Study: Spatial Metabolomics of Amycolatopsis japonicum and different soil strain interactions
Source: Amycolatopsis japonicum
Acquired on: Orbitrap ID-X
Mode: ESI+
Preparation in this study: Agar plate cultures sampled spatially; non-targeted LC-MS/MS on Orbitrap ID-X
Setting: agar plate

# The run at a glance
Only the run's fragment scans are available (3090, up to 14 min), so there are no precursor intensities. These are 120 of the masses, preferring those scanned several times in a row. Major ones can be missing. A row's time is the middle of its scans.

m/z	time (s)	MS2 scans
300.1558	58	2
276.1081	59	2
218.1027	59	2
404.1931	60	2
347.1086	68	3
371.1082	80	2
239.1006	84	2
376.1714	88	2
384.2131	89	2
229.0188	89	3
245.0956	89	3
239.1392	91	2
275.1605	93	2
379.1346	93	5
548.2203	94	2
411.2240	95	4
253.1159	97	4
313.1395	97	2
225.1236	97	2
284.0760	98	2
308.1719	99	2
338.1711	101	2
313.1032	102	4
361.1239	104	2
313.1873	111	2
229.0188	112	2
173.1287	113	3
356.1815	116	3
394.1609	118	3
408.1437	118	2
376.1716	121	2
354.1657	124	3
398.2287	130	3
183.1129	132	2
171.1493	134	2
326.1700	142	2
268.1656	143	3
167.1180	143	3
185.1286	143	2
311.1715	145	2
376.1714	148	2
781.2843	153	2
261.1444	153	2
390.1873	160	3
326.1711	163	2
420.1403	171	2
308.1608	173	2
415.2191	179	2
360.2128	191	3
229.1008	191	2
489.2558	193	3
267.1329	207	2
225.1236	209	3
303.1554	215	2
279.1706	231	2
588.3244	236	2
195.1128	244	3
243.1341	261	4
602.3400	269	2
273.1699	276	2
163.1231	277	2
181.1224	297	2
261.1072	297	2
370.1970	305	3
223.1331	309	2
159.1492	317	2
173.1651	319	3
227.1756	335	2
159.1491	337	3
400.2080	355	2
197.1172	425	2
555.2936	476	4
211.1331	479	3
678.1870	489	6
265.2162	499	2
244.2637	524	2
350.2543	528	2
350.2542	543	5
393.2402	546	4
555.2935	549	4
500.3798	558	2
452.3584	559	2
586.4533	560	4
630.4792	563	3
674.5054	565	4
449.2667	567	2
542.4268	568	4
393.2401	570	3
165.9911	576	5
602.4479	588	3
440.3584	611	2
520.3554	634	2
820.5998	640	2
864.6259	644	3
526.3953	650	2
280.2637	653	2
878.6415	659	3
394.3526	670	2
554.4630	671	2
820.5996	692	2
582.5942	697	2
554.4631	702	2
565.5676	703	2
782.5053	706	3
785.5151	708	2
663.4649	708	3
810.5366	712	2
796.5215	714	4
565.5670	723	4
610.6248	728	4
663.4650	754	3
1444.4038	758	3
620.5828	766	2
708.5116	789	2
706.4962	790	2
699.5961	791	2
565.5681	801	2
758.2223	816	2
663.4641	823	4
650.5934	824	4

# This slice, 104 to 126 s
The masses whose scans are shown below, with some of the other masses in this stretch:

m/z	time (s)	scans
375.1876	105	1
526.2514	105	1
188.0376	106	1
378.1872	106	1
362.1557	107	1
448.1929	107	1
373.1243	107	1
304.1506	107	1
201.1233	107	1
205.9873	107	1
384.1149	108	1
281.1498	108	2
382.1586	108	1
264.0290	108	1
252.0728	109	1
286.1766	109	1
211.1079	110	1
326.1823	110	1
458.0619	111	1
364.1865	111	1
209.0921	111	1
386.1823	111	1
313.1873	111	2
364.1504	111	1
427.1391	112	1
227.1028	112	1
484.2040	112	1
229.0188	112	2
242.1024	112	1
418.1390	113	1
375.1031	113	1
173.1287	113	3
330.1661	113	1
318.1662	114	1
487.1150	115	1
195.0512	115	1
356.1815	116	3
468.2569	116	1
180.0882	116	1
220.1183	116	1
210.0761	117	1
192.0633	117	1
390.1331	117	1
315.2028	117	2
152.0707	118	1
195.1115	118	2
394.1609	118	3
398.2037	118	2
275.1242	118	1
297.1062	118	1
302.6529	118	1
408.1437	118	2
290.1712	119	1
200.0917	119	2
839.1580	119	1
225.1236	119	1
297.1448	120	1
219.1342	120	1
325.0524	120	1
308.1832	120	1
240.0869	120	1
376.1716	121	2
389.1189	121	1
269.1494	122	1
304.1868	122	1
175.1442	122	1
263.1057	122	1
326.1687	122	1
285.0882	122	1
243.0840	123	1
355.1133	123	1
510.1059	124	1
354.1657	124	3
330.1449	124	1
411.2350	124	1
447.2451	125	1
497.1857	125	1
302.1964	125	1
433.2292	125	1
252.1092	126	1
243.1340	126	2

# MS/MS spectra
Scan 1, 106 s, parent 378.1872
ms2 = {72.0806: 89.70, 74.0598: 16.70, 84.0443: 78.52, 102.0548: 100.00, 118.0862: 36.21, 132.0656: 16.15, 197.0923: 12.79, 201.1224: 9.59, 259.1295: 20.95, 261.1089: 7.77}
Best ion formula, uncertain: C15H28N3O8+. This ion alone may not settle the call. (p = 0.89).
Assigned peaks:
  m/z 72.0806 C4H10N+
  m/z 74.0598 C3H8NO+
  m/z 84.0443 C4H6NO+
  m/z 102.0548 C4H8NO2+
  m/z 118.0862 C5H12NO2+
  m/z 132.0656 C5H10NO3+
  m/z 197.0923 C9H13N2O3+
  m/z 201.1224 C9H17N2O3+
  m/z 259.1295 C11H19N2O5+

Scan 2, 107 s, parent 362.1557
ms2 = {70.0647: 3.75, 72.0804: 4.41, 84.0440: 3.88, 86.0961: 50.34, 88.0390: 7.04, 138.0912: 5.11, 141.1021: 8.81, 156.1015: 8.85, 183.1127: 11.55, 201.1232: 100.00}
Ion C14H24N3O8+, likely [M+H]+ of C14H23N3O8; structure open. (p = 0.98). Likely class: Peptidomimetics.
Ranked candidates for C14H23N3O8 [M+H]+:
  Asp-Ile-Asp, CCC(C)C(NC(=O)C(N)CC(=O)O)C(=O)NC(CC(=O)O)C(=O)O (0.10)
  Asp-Leu-Asp, CC(C)CC(NC(=O)C(N)CC(=O)O)C(=O)NC(CC(=O)O)C(=O)O (0.08)
  CC(C)CC(NC(=O)CC(N)C(=O)O)C(=O)NC(CC(=O)O)C(=O)O (in silico) (0.04)
  not listed (0.78)
Assigned peaks:
  m/z 72.0804 C4H10N+
  m/z 86.0961 C5H12N+
  m/z 88.0390 C3H6NO2+
  m/z 138.0912 C8H12NO+
  m/z 141.1021 C7H13N2O+
  m/z 156.1015 C8H14NO2+
  m/z 183.1127 C9H15N2O2+
  m/z 201.1232 C9H17N2O3+

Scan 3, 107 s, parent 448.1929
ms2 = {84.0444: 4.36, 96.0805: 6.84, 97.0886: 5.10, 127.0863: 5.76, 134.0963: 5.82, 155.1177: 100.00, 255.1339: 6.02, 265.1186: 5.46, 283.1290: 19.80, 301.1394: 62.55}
Best ion formula, uncertain: C18H30N3O10+. (p = 0.64).
Assigned peaks:
  m/z 84.0444 C4H6NO+
  m/z 96.0805 C6H10N+
  m/z 127.0863 C6H11N2O+
  m/z 134.0963 C9H12N+
  m/z 155.1177 C8H15N2O+
  m/z 255.1339 C12H19N2O4+
  m/z 265.1186 C13H17N2O4+
  m/z 283.1290 C13H19N2O5+
  m/z 301.1394 C13H21N2O6+

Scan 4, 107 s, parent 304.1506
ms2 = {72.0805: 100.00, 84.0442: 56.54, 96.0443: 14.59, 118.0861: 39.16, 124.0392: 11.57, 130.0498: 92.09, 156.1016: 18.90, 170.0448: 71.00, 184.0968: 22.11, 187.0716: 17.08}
Ion C12H22N3O6+, likely [M+H]+ of C12H21N3O6; structure open. (p = 1.00). Likely class: Carboxylic acids and derivatives.
Ranked candidates for C12H21N3O6 [M+H]+:
  CC(C)C(NC(=O)CCC(NC(=O)CN)C(=O)O)C(=O)O (in silico) (0.21)
  Gly-Glu-Val, CC(C)C(NC(=O)C(CCC(=O)O)NC(=O)CN)C(=O)O (0.07)
  not listed (0.72)
Assigned peaks:
  m/z 72.0805 C4H10N+
  m/z 84.0442 C4H6NO+
  m/z 96.0443 C5H6NO+
  m/z 118.0861 C5H12NO2+
  m/z 124.0392 C6H6NO2+
  m/z 130.0498 C5H8NO3+
  m/z 156.1016 C8H14NO2+
  m/z 170.0448 C7H8NO4+
  m/z 184.0968 C9H14NO3+
  m/z 187.0716 C7H11N2O4+

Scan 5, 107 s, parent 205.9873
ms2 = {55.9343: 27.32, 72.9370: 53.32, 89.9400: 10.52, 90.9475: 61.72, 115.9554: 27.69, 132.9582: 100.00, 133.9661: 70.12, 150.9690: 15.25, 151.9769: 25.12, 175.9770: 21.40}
Reads as inorganic or metal-containing ion. (p = 0.80)

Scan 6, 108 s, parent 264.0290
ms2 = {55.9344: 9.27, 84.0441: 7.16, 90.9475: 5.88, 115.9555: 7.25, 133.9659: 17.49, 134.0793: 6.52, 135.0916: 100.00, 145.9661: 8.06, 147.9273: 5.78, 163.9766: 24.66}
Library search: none. Formula: undetermined. Fragments with one fitting formula: 84.0441 C4H6NO+.

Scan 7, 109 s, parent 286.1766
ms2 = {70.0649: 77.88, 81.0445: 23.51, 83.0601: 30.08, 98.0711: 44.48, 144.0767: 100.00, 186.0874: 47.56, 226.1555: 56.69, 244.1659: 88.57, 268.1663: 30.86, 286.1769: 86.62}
Ion formula C13H24N3O4+; adduct and structure open. (p = 0.99). Likely class: Carboxylic acids and derivatives.
Assigned peaks:
  m/z 70.0649 C4H8N+
  m/z 81.0445 C4H5N2+
  m/z 83.0601 C4H7N2+
  m/z 98.0711 C4H8N3+
  m/z 144.0767 C5H10N3O2+
  m/z 186.0874 C7H12N3O3+
  m/z 226.1555 C11H20N3O2+ loss of C2H4O2
  m/z 244.1659 C11H22N3O3+ loss of C2H2O
  m/z 268.1663 C13H22N3O3+ loss of H2O
  m/z 286.1769 precursor

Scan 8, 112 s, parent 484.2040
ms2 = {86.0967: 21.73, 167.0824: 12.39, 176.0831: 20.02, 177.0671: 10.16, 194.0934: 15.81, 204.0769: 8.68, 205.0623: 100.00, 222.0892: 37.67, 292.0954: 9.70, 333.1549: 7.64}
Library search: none. Formula: undetermined. Fragments with one fitting formula: 86.0967 C5H12N+. Possible markers: 86.0967 (leucine or isoleucine immonium).

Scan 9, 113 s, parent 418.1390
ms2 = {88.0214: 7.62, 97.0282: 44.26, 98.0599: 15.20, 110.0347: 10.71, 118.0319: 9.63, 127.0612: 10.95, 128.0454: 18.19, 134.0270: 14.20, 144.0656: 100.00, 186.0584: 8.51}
Ion C15H24N5O7S+, likely [M+H]+ of C15H23N5O7S; structure open. (p = 0.95).
Ranked candidates for C15H23N5O7S [M+H]+:
  CC(=O)NC(CCSCC1OC(n2cnc(C(N)=O)c2N)C(O)C1O)C(=O)O (in silico) (0.19)
  not listed (0.81)
Assigned peaks:
  m/z 88.0214 C3H6NS+
  m/z 97.0282 C5H5O2+
  m/z 98.0599 C5H8NO+
  m/z 110.0347 C4H4N3O+
  m/z 118.0319 C4H8NOS+
  m/z 127.0612 C4H7N4O+
  m/z 128.0454 C4H6N3O2+
  m/z 134.0270 C4H8NO2S+
  m/z 144.0656 C6H10NO3+
  m/z 186.0584 C8H12NO2S+

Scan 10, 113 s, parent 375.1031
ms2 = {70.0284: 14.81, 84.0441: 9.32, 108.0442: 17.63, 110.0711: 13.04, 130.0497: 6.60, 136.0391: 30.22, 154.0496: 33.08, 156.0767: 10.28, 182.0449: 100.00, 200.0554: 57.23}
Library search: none. Formula: undetermined. Fragments with one fitting formula: 156.0767 C6H10N3O2+, 154.0496 C7H8NO3+, 130.0497 C5H8NO3+, 110.0711 C5H8N3+, 108.0442 C6H6NO+, 84.0441 C4H6NO+, 70.0284 C3H4NO+.

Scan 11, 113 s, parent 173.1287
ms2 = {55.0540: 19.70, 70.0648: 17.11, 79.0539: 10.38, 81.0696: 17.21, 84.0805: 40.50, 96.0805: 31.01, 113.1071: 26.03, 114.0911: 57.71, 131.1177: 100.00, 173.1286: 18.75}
Ion C8H17N2O2+, likely [M+H]+ of C8H16N2O2; structure open. (p = 0.96).
Assigned peaks:
  m/z 55.0540 C4H7+
  m/z 70.0648 C4H8N+
  m/z 79.0539 C6H7+
  m/z 81.0696 C6H9+ loss of C2H8N2O2
  m/z 84.0805 C5H10N+ loss of C3H7NO2
  m/z 96.0805 C6H10N+ loss of C2H7NO2
  m/z 113.1071 C6H13N2+ loss of C2H4O2
  m/z 114.0911 C6H12NO+ loss of C2H5NO
  m/z 131.1177 C6H15N2O+ loss of C2H2O
  m/z 173.1286 precursor

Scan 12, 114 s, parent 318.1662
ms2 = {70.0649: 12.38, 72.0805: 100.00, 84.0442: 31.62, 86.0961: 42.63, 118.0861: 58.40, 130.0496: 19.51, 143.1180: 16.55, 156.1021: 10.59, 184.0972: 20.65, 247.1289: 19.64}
Ion C13H24N3O6+, likely [M+H]+ of C13H23N3O6; structure open. (p = 0.98). Likely class: Carboxylic acids and derivatives.
Ranked candidates for C13H23N3O6 [M+H]+:
  CC(N)C(=O)NC(CCC(=O)NC(C(=O)O)C(C)C)C(=O)O (in silico) (0.20)
  Ala-Glu-Val, CC(N)C(=O)NC(CCC(=O)O)C(=O)NC(C(=O)O)C(C)C (0.05)
  not listed (0.75)
Assigned peaks:
  m/z 70.0649 C4H8N+
  m/z 72.0805 C4H10N+
  m/z 84.0442 C4H6NO+
  m/z 86.0961 C5H12N+
  m/z 118.0861 C5H12NO2+
  m/z 130.0496 C5H8NO3+
  m/z 143.1180 C7H15N2O+
  m/z 156.1021 C8H14NO2+
  m/z 184.0972 C9H14NO3+
  m/z 247.1289 C10H19N2O5+ loss of C3H5NO

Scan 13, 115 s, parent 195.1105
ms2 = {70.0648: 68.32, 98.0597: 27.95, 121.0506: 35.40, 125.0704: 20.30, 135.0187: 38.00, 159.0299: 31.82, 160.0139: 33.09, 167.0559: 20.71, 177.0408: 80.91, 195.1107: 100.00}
Ion formula C8H16N2NaO2+; adduct and structure open. This ion alone may not settle the call.

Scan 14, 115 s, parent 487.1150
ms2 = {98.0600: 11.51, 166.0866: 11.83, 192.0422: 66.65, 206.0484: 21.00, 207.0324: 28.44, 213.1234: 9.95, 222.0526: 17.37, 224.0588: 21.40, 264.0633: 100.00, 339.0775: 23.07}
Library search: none. Formula: undetermined. Fragments with one fitting formula: 166.0866 C9H12NO2+, 98.0600 C5H8NO+.

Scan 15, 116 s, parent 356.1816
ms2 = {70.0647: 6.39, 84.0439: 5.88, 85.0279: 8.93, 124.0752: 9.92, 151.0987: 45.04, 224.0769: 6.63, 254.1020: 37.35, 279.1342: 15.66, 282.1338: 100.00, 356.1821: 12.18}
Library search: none. Tentative formulas, best first: C16H26N3O6+, score 0.64. Top candidate: [M+H]+ of C16H25N3O6. If C16H26N3O6+: fragment formulas: 282.1338 C14H20NO5+, 279.1342 C14H19N2O4+, 254.1020 C12H16NO5+, 124.0752 C7H10NO+, 85.0279 C4H5O2+, 84.0439 C4H6NO+, 70.0647 C4H8N+.

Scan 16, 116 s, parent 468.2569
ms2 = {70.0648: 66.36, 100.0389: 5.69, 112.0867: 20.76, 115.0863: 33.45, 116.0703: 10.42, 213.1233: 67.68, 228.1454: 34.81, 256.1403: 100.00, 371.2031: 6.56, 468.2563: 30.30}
Ion C20H34N7O6+, likely [M+H]+ of C20H33N7O6; structure open. (p = 1.00). Likely class: Polypeptides.
Assigned peaks:
  m/z 70.0648 C4H8N+
  m/z 100.0389 C4H6NO2+
  m/z 112.0867 C5H10N3+
  m/z 115.0863 C5H11N2O+
  m/z 116.0703 C5H10NO2+
  m/z 213.1233 C10H17N2O3+
  m/z 228.1454 C9H18N5O2+
  m/z 256.1403 C10H18N5O3+
  m/z 371.2031 C15H27N6O5+ loss of C5H7NO
  m/z 468.2563 precursor

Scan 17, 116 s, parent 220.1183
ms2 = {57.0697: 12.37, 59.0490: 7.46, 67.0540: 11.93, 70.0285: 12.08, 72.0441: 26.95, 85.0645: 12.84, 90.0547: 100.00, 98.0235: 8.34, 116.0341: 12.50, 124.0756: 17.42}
[M+H]+, C9H17NO5, CC(C)(CO)C(O)C(=O)NCCC(=O)O, pantothenic acid [level 2]. Class: Organic oxygen compounds / Organooxygen compounds.
Assigned peaks:
  m/z 57.0697 C4H9+
  m/z 59.0490 C3H7O+
  m/z 67.0540 C5H7+
  m/z 70.0285 C3H4NO+
  m/z 72.0441 C3H6NO+
  m/z 85.0645 C5H9O+
  m/z 90.0547 C3H8NO2+
  m/z 98.0235 C4H4NO2+
  m/z 116.0341 C4H6NO3+
  m/z 124.0756 C7H10NO+

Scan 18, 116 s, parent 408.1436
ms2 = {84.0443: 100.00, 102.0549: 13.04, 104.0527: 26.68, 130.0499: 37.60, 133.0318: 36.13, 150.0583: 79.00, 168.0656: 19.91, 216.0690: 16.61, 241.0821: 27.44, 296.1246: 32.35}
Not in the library, but it fragments like gamma-Glutamylmethionine (CSCCC(N=C(O)CCC(N)C(=O)O)C(=O)O) offset by +129.0426 = +C5H7NO3. Ion C15H26N3O8S+, neutral C15H25N3O8S. The scaffold is a hypothesis.
Assigned peaks:
  m/z 84.0443 C4H6NO+
  m/z 102.0549 C4H8NO2+
  m/z 104.0527 C4H10NS+
  m/z 130.0499 C5H8NO3+
  m/z 133.0318 C5H9O2S+
  m/z 150.0583 C5H12NO2S+
  m/z 168.0656 C8H10NO3+
  m/z 216.0690 C9H14NO3S+

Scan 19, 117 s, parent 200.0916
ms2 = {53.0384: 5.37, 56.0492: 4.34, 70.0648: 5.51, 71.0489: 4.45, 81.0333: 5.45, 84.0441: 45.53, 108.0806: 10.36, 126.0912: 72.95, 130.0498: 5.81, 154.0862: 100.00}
Ion formula C9H14NO4+; adduct and structure open. (p = 0.99). Likely class: Carboxylic acids and derivatives.
Assigned peaks:
  m/z 53.0384 C4H5+
  m/z 56.0492 C3H6N+
  m/z 70.0648 C4H8N+
  m/z 71.0489 C4H7O+
  m/z 81.0333 C5H5O+
  m/z 84.0441 C4H6NO+
  m/z 108.0806 C7H10N+ loss of C2H4O4
  m/z 126.0912 C7H12NO+ loss of C2H2O3
  m/z 130.0498 C5H8NO3+ loss of C4H6O
  m/z 154.0862 C8H12NO2+ loss of CH2O2

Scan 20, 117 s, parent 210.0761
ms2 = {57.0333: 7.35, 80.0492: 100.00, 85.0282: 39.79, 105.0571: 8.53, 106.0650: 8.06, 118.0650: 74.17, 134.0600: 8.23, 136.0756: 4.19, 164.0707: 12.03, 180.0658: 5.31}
Ion formula C10H12NO4+; adduct and structure open. (p = 1.00).
Assigned peaks:
  m/z 57.0333 C3H5O+
  m/z 80.0492 C5H6N+
  m/z 85.0282 C4H5O2+
  m/z 106.0650 C7H8N+
  m/z 118.0650 C8H8N+ loss of C2H4O4
  m/z 134.0600 C8H8NO+ loss of C2H4O3
  m/z 136.0756 C8H10NO+ loss of C2H2O3
  m/z 164.0707 C9H10NO2+ loss of CH2O2
  m/z 180.0658 C9H10NO3+ loss of CH2O

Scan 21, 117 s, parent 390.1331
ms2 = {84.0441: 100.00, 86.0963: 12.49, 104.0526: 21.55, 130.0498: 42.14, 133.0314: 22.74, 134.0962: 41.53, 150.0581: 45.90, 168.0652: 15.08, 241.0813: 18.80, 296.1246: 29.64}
Ion formula C15H24N3O7S+; adduct and structure open. (p = 0.93). Likely class: Carboxylic acids and derivatives.
Assigned peaks:
  m/z 84.0441 C4H6NO+
  m/z 86.0963 C5H12N+
  m/z 104.0526 C4H10NS+
  m/z 130.0498 C5H8NO3+
  m/z 133.0314 C5H9O2S+
  m/z 134.0962 C9H12N+
  m/z 150.0581 C5H12NO2S+
  m/z 168.0652 C8H10NO3+
  m/z 241.0813 C10H13N2O5+
  m/z 296.1246 C13H18N3O5+ loss of C2H6O2S

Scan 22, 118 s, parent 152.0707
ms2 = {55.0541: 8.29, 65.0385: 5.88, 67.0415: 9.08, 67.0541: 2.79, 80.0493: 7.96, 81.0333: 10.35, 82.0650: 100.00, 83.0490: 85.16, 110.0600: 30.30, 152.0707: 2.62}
Ion formula C8H10NO2+; adduct and structure open. (p = 1.00). Likely class: Furans.
Assigned peaks:
  m/z 55.0541 C4H7+ loss of C4H3NO2
  m/z 65.0385 C5H5+ loss of C3H5NO2
  m/z 80.0493 C5H6N+ loss of C3H4O2
  m/z 81.0333 C5H5O+ loss of C3H5NO
  m/z 82.0650 C5H8N+ loss of C3H2O2
  m/z 83.0490 C5H7O+ loss of C3H3NO
  m/z 110.0600 C6H8NO+ loss of C2H2O
  m/z 152.0707 precursor

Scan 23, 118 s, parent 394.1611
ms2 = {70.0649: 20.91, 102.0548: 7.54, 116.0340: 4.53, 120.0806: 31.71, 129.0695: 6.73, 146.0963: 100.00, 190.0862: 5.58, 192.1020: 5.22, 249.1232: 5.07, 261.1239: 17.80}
Best ion formula, uncertain: C18H24N3O7+. (p = 0.51).
Assigned peaks:
  m/z 70.0649 C4H8N+
  m/z 102.0548 C4H8NO2+
  m/z 116.0340 C4H6NO3+
  m/z 120.0806 C8H10N+
  m/z 129.0695 C10H9+
  m/z 146.0963 C10H12N+
  m/z 190.0862 C11H12NO2+
  m/z 192.1020 C11H14NO2+
  m/z 249.1232 C13H17N2O3+
  m/z 261.1239 C14H17N2O3+

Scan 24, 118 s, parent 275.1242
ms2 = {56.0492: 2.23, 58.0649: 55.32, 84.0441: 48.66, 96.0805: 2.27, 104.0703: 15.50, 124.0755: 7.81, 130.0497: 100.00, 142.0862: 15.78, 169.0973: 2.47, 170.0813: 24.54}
Ion C11H19N2O6+, likely [M+H]+ of C11H18N2O6; structure open. (p = 0.99). Likely class: Carboxylic acids and derivatives.
Ranked candidates for C11H18N2O6 [M+H]+:
  CCC(NC(=O)CCC(NC(C)=O)C(=O)O)C(=O)O (in silico) (0.22)
  not listed (0.78)
Assigned peaks:
  m/z 58.0649 C3H8N+
  m/z 84.0441 C4H6NO+
  m/z 104.0703 C4H10NO2+
  m/z 124.0755 C7H10NO+
  m/z 130.0497 C5H8NO3+
  m/z 142.0862 C7H12NO2+
  m/z 170.0813 C8H12NO3+

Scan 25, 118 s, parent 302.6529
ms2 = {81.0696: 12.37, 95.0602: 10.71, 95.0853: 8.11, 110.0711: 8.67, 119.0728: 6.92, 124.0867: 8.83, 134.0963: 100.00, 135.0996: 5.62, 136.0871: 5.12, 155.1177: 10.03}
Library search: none. Formula: undetermined. Fragments with one fitting formula: 95.0853 C7H11+, 95.0602 C5H7N2+, 81.0696 C6H9+.

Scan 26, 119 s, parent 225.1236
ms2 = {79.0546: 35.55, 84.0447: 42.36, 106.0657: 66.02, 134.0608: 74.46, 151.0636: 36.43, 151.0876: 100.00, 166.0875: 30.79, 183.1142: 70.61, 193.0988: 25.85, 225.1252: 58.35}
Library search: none. Formula: undetermined. Precursor loses C3H9NO2 to 134.0608. Fragments with one fitting formula: 84.0447 C4H6NO+, 79.0546 C6H7+. Possible markers: 84.0447 (glutamate or glutamine fragment).

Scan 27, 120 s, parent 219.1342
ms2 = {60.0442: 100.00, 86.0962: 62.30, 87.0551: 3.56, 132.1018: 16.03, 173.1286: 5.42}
C9H18N2O4, seen as [M+H]+. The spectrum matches Serylleucine, CC(C)CC(NC(=O)C(N)CO)C(=O)O (MSI level 2). A positional isomer or stereoisomer could give the same spectrum. (Organic acids and derivatives / Carboxylic acids and derivatives).
Assigned peaks:
  m/z 60.0442 C2H6NO+
  m/z 86.0962 C5H12N+
  m/z 87.0551 C3H7N2O+
  m/z 132.1018 C6H14NO2+ loss of C3H5NO2
  m/z 173.1286 C8H17N2O2+ loss of CH2O2

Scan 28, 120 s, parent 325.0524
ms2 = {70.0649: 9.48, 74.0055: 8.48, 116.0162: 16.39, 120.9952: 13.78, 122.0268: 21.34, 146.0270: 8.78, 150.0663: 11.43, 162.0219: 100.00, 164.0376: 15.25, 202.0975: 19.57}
Ion C10H17N2O6S2+, likely [M+H]+ of C10H16N2O6S2; structure open. (p = 0.98). Likely class: Carboxylic acids and derivatives.
Ranked candidates for C10H16N2O6S2 [M+H]+:
  N,N'-Diacetyl-L-cystine, CC(=O)NC(CSSCC(NC(C)=O)C(=O)O)C(=O)O (0.15)
  not listed (0.85)
Assigned peaks:
  m/z 70.0649 C4H8N+
  m/z 74.0055 C2H4NS+
  m/z 116.0162 C4H6NOS+
  m/z 120.9952 C3H5O3S+
  m/z 122.0268 C3H8NO2S+
  m/z 146.0270 C5H8NO2S+
  m/z 162.0219 C5H8NO3S+
  m/z 164.0376 C5H10NO3S+

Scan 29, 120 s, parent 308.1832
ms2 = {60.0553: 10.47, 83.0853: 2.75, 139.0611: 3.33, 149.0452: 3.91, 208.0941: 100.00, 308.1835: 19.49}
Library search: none. Formula: undetermined.

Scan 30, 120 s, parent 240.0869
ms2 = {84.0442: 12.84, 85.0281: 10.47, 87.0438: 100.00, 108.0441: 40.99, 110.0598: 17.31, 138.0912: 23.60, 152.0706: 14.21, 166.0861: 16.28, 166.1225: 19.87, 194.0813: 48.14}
Ion formula C11H14NO5+; adduct and structure open. (p = 1.00).
Assigned peaks:
  m/z 84.0442 C4H6NO+
  m/z 85.0281 C4H5O2+
  m/z 87.0438 C4H7O2+
  m/z 108.0441 C6H6NO+
  m/z 110.0598 C6H8NO+
  m/z 138.0912 C8H12NO+
  m/z 152.0706 C8H10NO2+ loss of C3H4O3
  m/z 166.0861 C9H12NO2+ loss of C2H2O3
  m/z 194.0813 C10H12NO3+ loss of CH2O2

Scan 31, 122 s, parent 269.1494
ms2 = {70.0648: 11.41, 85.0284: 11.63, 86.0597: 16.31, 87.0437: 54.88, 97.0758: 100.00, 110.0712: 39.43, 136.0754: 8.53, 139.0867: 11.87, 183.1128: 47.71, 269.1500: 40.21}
Ion formula C13H21N2O4+; adduct and structure open. This scan alone may not settle the call. (p = 0.91).
Assigned peaks:
  m/z 70.0648 C4H8N+
  m/z 85.0284 C4H5O2+
  m/z 86.0597 C4H8NO+
  m/z 87.0437 C4H7O2+
  m/z 97.0758 C5H9N2+
  m/z 136.0754 C8H10NO+
  m/z 139.0867 C7H11N2O+
  m/z 183.1128 C9H15N2O2+ loss of C4H6O2
  m/z 269.1500 precursor

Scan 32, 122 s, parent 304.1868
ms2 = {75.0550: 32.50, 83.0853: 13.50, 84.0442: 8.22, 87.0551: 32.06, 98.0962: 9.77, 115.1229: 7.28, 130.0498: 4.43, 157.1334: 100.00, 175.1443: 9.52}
Best ion formula, uncertain: C13H26N3O5+. This scan alone may not settle the call. (p = 0.76).
Ranked candidates for C13H25N3O5 [M+H]+:
  Ala-Leu-Thr, CC(C)CC(NC(=O)C(C)N)C(=O)NC(C(=O)O)C(C)O (0.09)
  Ala-Ile-Thr, CCC(C)C(NC(=O)C(C)N)C(=O)NC(C(=O)O)C(C)O (0.06)
  Ile-Ala-Thr, CCC(C)C(N)C(=O)NC(C)C(=O)NC(C(=O)O)C(C)O (0.04)
  Leu-Thr-Ala, CC(C)CC(N)C(=O)NC(C(=O)NC(C)C(=O)O)C(C)O (0.04)
  not listed (0.77)
Assigned peaks:
  m/z 75.0550 C2H7N2O+
  m/z 83.0853 C6H11+
  m/z 84.0442 C4H6NO+
  m/z 87.0551 C3H7N2O+
  m/z 98.0962 C6H12N+
  m/z 115.1229 C6H15N2+
  m/z 130.0498 C5H8NO3+
  m/z 157.1334 C8H17N2O+
  m/z 175.1443 C8H19N2O2+

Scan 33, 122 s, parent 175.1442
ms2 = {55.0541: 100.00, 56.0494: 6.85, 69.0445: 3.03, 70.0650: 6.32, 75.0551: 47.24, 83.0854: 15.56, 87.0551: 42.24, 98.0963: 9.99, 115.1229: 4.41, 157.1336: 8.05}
Ion formula C8H19N2O2+; adduct and structure open. (p = 1.00).
Assigned peaks:
  m/z 55.0541 C4H7+
  m/z 56.0494 C3H6N+
  m/z 70.0650 C4H8N+
  m/z 75.0551 C2H7N2O+
  m/z 83.0854 C6H11+ loss of C2H8N2O2
  m/z 87.0551 C3H7N2O+ loss of C5H12O
  m/z 98.0963 C6H12N+ loss of C2H7NO2
  m/z 115.1229 C6H15N2+ loss of C2H4O2
  m/z 157.1336 C8H17N2O+ loss of H2O

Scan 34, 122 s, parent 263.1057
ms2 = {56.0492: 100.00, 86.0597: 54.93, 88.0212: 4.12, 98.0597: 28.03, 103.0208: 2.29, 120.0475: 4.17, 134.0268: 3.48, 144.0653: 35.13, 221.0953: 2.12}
Likely 2-acetamido-4-(2-acetamidoethylsulfanyl)butanoic acid, CC(=O)NCCSCCC(NC(C)=O)C(=O)O (C10H18N2O4S, [M+H]+). (p = 0.71). Likely class: Carboxylic acids and derivatives.
Ranked candidates for C10H18N2O4S [M+H]+:
  2-acetamido-4-(2-acetamidoethylsulfanyl)butanoic acid, CC(=O)NCCSCCC(NC(C)=O)C(=O)O (0.71)
  not listed (0.29)
Assigned peaks:
  m/z 56.0492 C3H6N+
  m/z 86.0597 C4H8NO+
  m/z 88.0212 C3H6NS+
  m/z 98.0597 C5H8NO+
  m/z 120.0475 C4H10NOS+
  m/z 144.0653 C6H10NO3+

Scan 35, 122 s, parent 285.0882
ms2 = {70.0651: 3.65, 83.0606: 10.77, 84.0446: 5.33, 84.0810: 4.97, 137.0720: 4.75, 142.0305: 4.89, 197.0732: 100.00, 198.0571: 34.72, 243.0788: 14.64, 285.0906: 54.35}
Comes out with scan 34, and together they fit one molecule, C10H18N2O4S, as [M+H]+ there and [M+Na]+ here. From this scan alone: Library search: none. Formula: undetermined. Fragments with one fitting formula: 84.0446 C4H6NO+, 83.0606 C4H7N2+.

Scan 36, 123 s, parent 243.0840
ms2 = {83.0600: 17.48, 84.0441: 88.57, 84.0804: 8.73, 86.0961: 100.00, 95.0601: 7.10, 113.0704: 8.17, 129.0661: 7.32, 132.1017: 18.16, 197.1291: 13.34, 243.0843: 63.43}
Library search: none. Formula: undetermined. Fragments with one fitting formula: 113.0704 C5H9N2O+, 95.0601 C5H7N2+, 84.0804 C5H10N+, 84.0441 C4H6NO+, 83.0600 C4H7N2+. Possible markers: 84.0441 (glutamate or glutamine fragment).

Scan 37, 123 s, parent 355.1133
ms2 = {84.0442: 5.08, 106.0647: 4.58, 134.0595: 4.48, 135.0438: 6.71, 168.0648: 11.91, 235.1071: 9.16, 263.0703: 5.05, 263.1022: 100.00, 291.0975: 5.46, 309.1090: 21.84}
Ion C15H19N2O8+, likely [M+H]+ of C15H18N2O8; structure open. (p = 0.90). Likely class: Carboxylic acids and derivatives.
Assigned peaks:
  m/z 84.0442 C4H6NO+
  m/z 106.0647 C7H8N+
  m/z 134.0595 C8H8NO+
  m/z 135.0438 C8H7O2+
  m/z 168.0648 C8H10NO3+
  m/z 235.1071 C12H15N2O3+
  m/z 263.1022 C13H15N2O4+ loss of C2H4O4
  m/z 291.0975 C14H15N2O5+ loss of CH2O2 + H2O

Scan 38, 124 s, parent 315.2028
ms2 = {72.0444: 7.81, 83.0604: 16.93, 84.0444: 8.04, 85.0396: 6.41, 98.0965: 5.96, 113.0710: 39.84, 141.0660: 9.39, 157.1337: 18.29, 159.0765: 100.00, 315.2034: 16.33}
Ion formula C14H27N4O4+; adduct and structure open. (p = 0.96). Likely class: Carboxylic acids and derivatives.
Assigned peaks:
  m/z 72.0444 C3H6NO+
  m/z 83.0604 C4H7N2+
  m/z 84.0444 C4H6NO+
  m/z 85.0396 C3H5N2O+
  m/z 98.0965 C6H12N+
  m/z 113.0710 C5H9N2O+
  m/z 141.0660 C6H9N2O2+
  m/z 157.1337 C8H17N2O+
  m/z 159.0765 C6H11N2O3+
  m/z 315.2034 precursor

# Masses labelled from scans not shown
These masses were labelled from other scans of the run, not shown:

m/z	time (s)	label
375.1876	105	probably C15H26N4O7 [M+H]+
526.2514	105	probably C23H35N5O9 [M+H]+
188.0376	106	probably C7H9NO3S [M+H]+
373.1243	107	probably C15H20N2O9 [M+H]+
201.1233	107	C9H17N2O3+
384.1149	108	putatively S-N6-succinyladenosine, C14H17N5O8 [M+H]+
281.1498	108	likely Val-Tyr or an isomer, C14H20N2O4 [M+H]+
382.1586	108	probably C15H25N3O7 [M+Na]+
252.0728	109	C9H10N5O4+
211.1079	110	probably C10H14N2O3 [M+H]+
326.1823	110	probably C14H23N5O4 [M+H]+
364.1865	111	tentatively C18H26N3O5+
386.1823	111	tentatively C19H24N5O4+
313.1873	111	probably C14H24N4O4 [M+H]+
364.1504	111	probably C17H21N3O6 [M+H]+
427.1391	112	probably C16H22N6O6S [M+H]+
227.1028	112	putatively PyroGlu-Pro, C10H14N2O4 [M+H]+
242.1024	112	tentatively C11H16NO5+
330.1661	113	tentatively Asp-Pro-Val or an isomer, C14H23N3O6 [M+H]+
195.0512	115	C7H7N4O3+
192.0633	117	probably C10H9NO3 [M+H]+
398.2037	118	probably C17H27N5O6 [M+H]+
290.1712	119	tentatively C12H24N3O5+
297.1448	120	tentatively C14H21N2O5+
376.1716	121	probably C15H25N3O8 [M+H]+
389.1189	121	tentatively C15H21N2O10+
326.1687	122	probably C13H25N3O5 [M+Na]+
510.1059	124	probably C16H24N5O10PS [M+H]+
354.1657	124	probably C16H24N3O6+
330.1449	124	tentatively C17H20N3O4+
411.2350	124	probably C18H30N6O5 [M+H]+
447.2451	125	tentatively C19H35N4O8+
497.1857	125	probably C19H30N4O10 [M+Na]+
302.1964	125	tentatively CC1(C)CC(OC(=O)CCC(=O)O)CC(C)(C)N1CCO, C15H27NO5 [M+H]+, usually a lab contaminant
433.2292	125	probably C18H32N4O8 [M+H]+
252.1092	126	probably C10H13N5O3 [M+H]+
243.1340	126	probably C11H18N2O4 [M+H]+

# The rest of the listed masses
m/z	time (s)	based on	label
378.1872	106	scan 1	tentatively C15H28N3O8+
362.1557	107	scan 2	probably C14H23N3O8 [M+H]+
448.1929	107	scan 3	tentatively C18H30N3O10+
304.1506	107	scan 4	probably C12H21N3O6 [M+H]+
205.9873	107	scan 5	probably an inorganic or metal-containing ion
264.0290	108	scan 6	not assigned
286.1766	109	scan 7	C13H24N3O4+
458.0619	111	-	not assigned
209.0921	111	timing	probably [M+H-H2O]+ of the molecule that gives 227.1028 (putatively PyroGlu-Pro)
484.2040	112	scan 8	not assigned
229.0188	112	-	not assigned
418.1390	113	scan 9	probably C15H23N5O7S [M+H]+
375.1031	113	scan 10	not assigned
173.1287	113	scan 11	probably C8H16N2O2 [M+H]+
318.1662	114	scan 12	probably C13H23N3O6 [M+H]+
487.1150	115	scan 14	not assigned
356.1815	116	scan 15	not assigned
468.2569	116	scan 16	probably C20H33N7O6 [M+H]+
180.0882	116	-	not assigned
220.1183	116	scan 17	putatively pantothenic acid, C9H17NO5 [M+H]+
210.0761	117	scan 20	C10H12NO4+
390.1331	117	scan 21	C15H24N3O7S+
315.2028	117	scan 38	C14H27N4O4+
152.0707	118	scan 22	C8H10NO2+
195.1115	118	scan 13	probably C8H16N2NaO2+
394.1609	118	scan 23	tentatively C18H24N3O7+
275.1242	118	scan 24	probably C11H18N2O6 [M+H]+
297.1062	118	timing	probably [M+Na]+ of the molecule that gives 275.1242 (C11H18N2O6)
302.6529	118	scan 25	not assigned
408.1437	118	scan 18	C15H26N3O8S+
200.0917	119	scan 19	C9H14NO4+
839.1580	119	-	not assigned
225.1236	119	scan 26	not assigned
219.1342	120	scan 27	putatively Serylleucine or an isomer, C9H18N2O4 [M+H]+
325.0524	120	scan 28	probably C10H16N2O6S2 [M+H]+
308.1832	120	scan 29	not assigned
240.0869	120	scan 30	C11H14NO5+
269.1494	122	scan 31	probably C13H21N2O4+
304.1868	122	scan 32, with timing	probably [M+H]+ of the molecule that gives 326.1687 (C13H25N3O5)
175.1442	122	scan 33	C8H19N2O2+
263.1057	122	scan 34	likely 2-acetamido-4-(2-acetamidoethylsulfanyl)butanoic acid, C10H18N2O4S [M+H]+
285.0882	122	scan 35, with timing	probably [M+Na]+ of the molecule that gives 263.1057 (C10H18N2O4S)
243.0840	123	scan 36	not assigned
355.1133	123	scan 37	probably C15H18N2O8 [M+H]+

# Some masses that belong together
- At 112 s, 2 masses probably come from one molecule, putatively PyroGlu-Pro (C10H14N2O4): 227.1028 [M+H]+ and 209.0921 [M+H-H2O]+.
- At 118 s, 2 masses probably come from one molecule, C11H18N2O6: 275.1242 [M+H]+ and 297.1062 [M+Na]+.
- At 122 s, 2 masses probably come from one molecule, likely 2-acetamido-4-(2-acetamidoethylsulfanyl)butanoic acid (C10H18N2O4S): 263.1057 [M+H]+ and 285.0882 [M+Na]+.
- At 122 s, 2 masses probably come from one molecule, C13H25N3O5: 326.1687 [M+Na]+ and 304.1868 [M+H]+.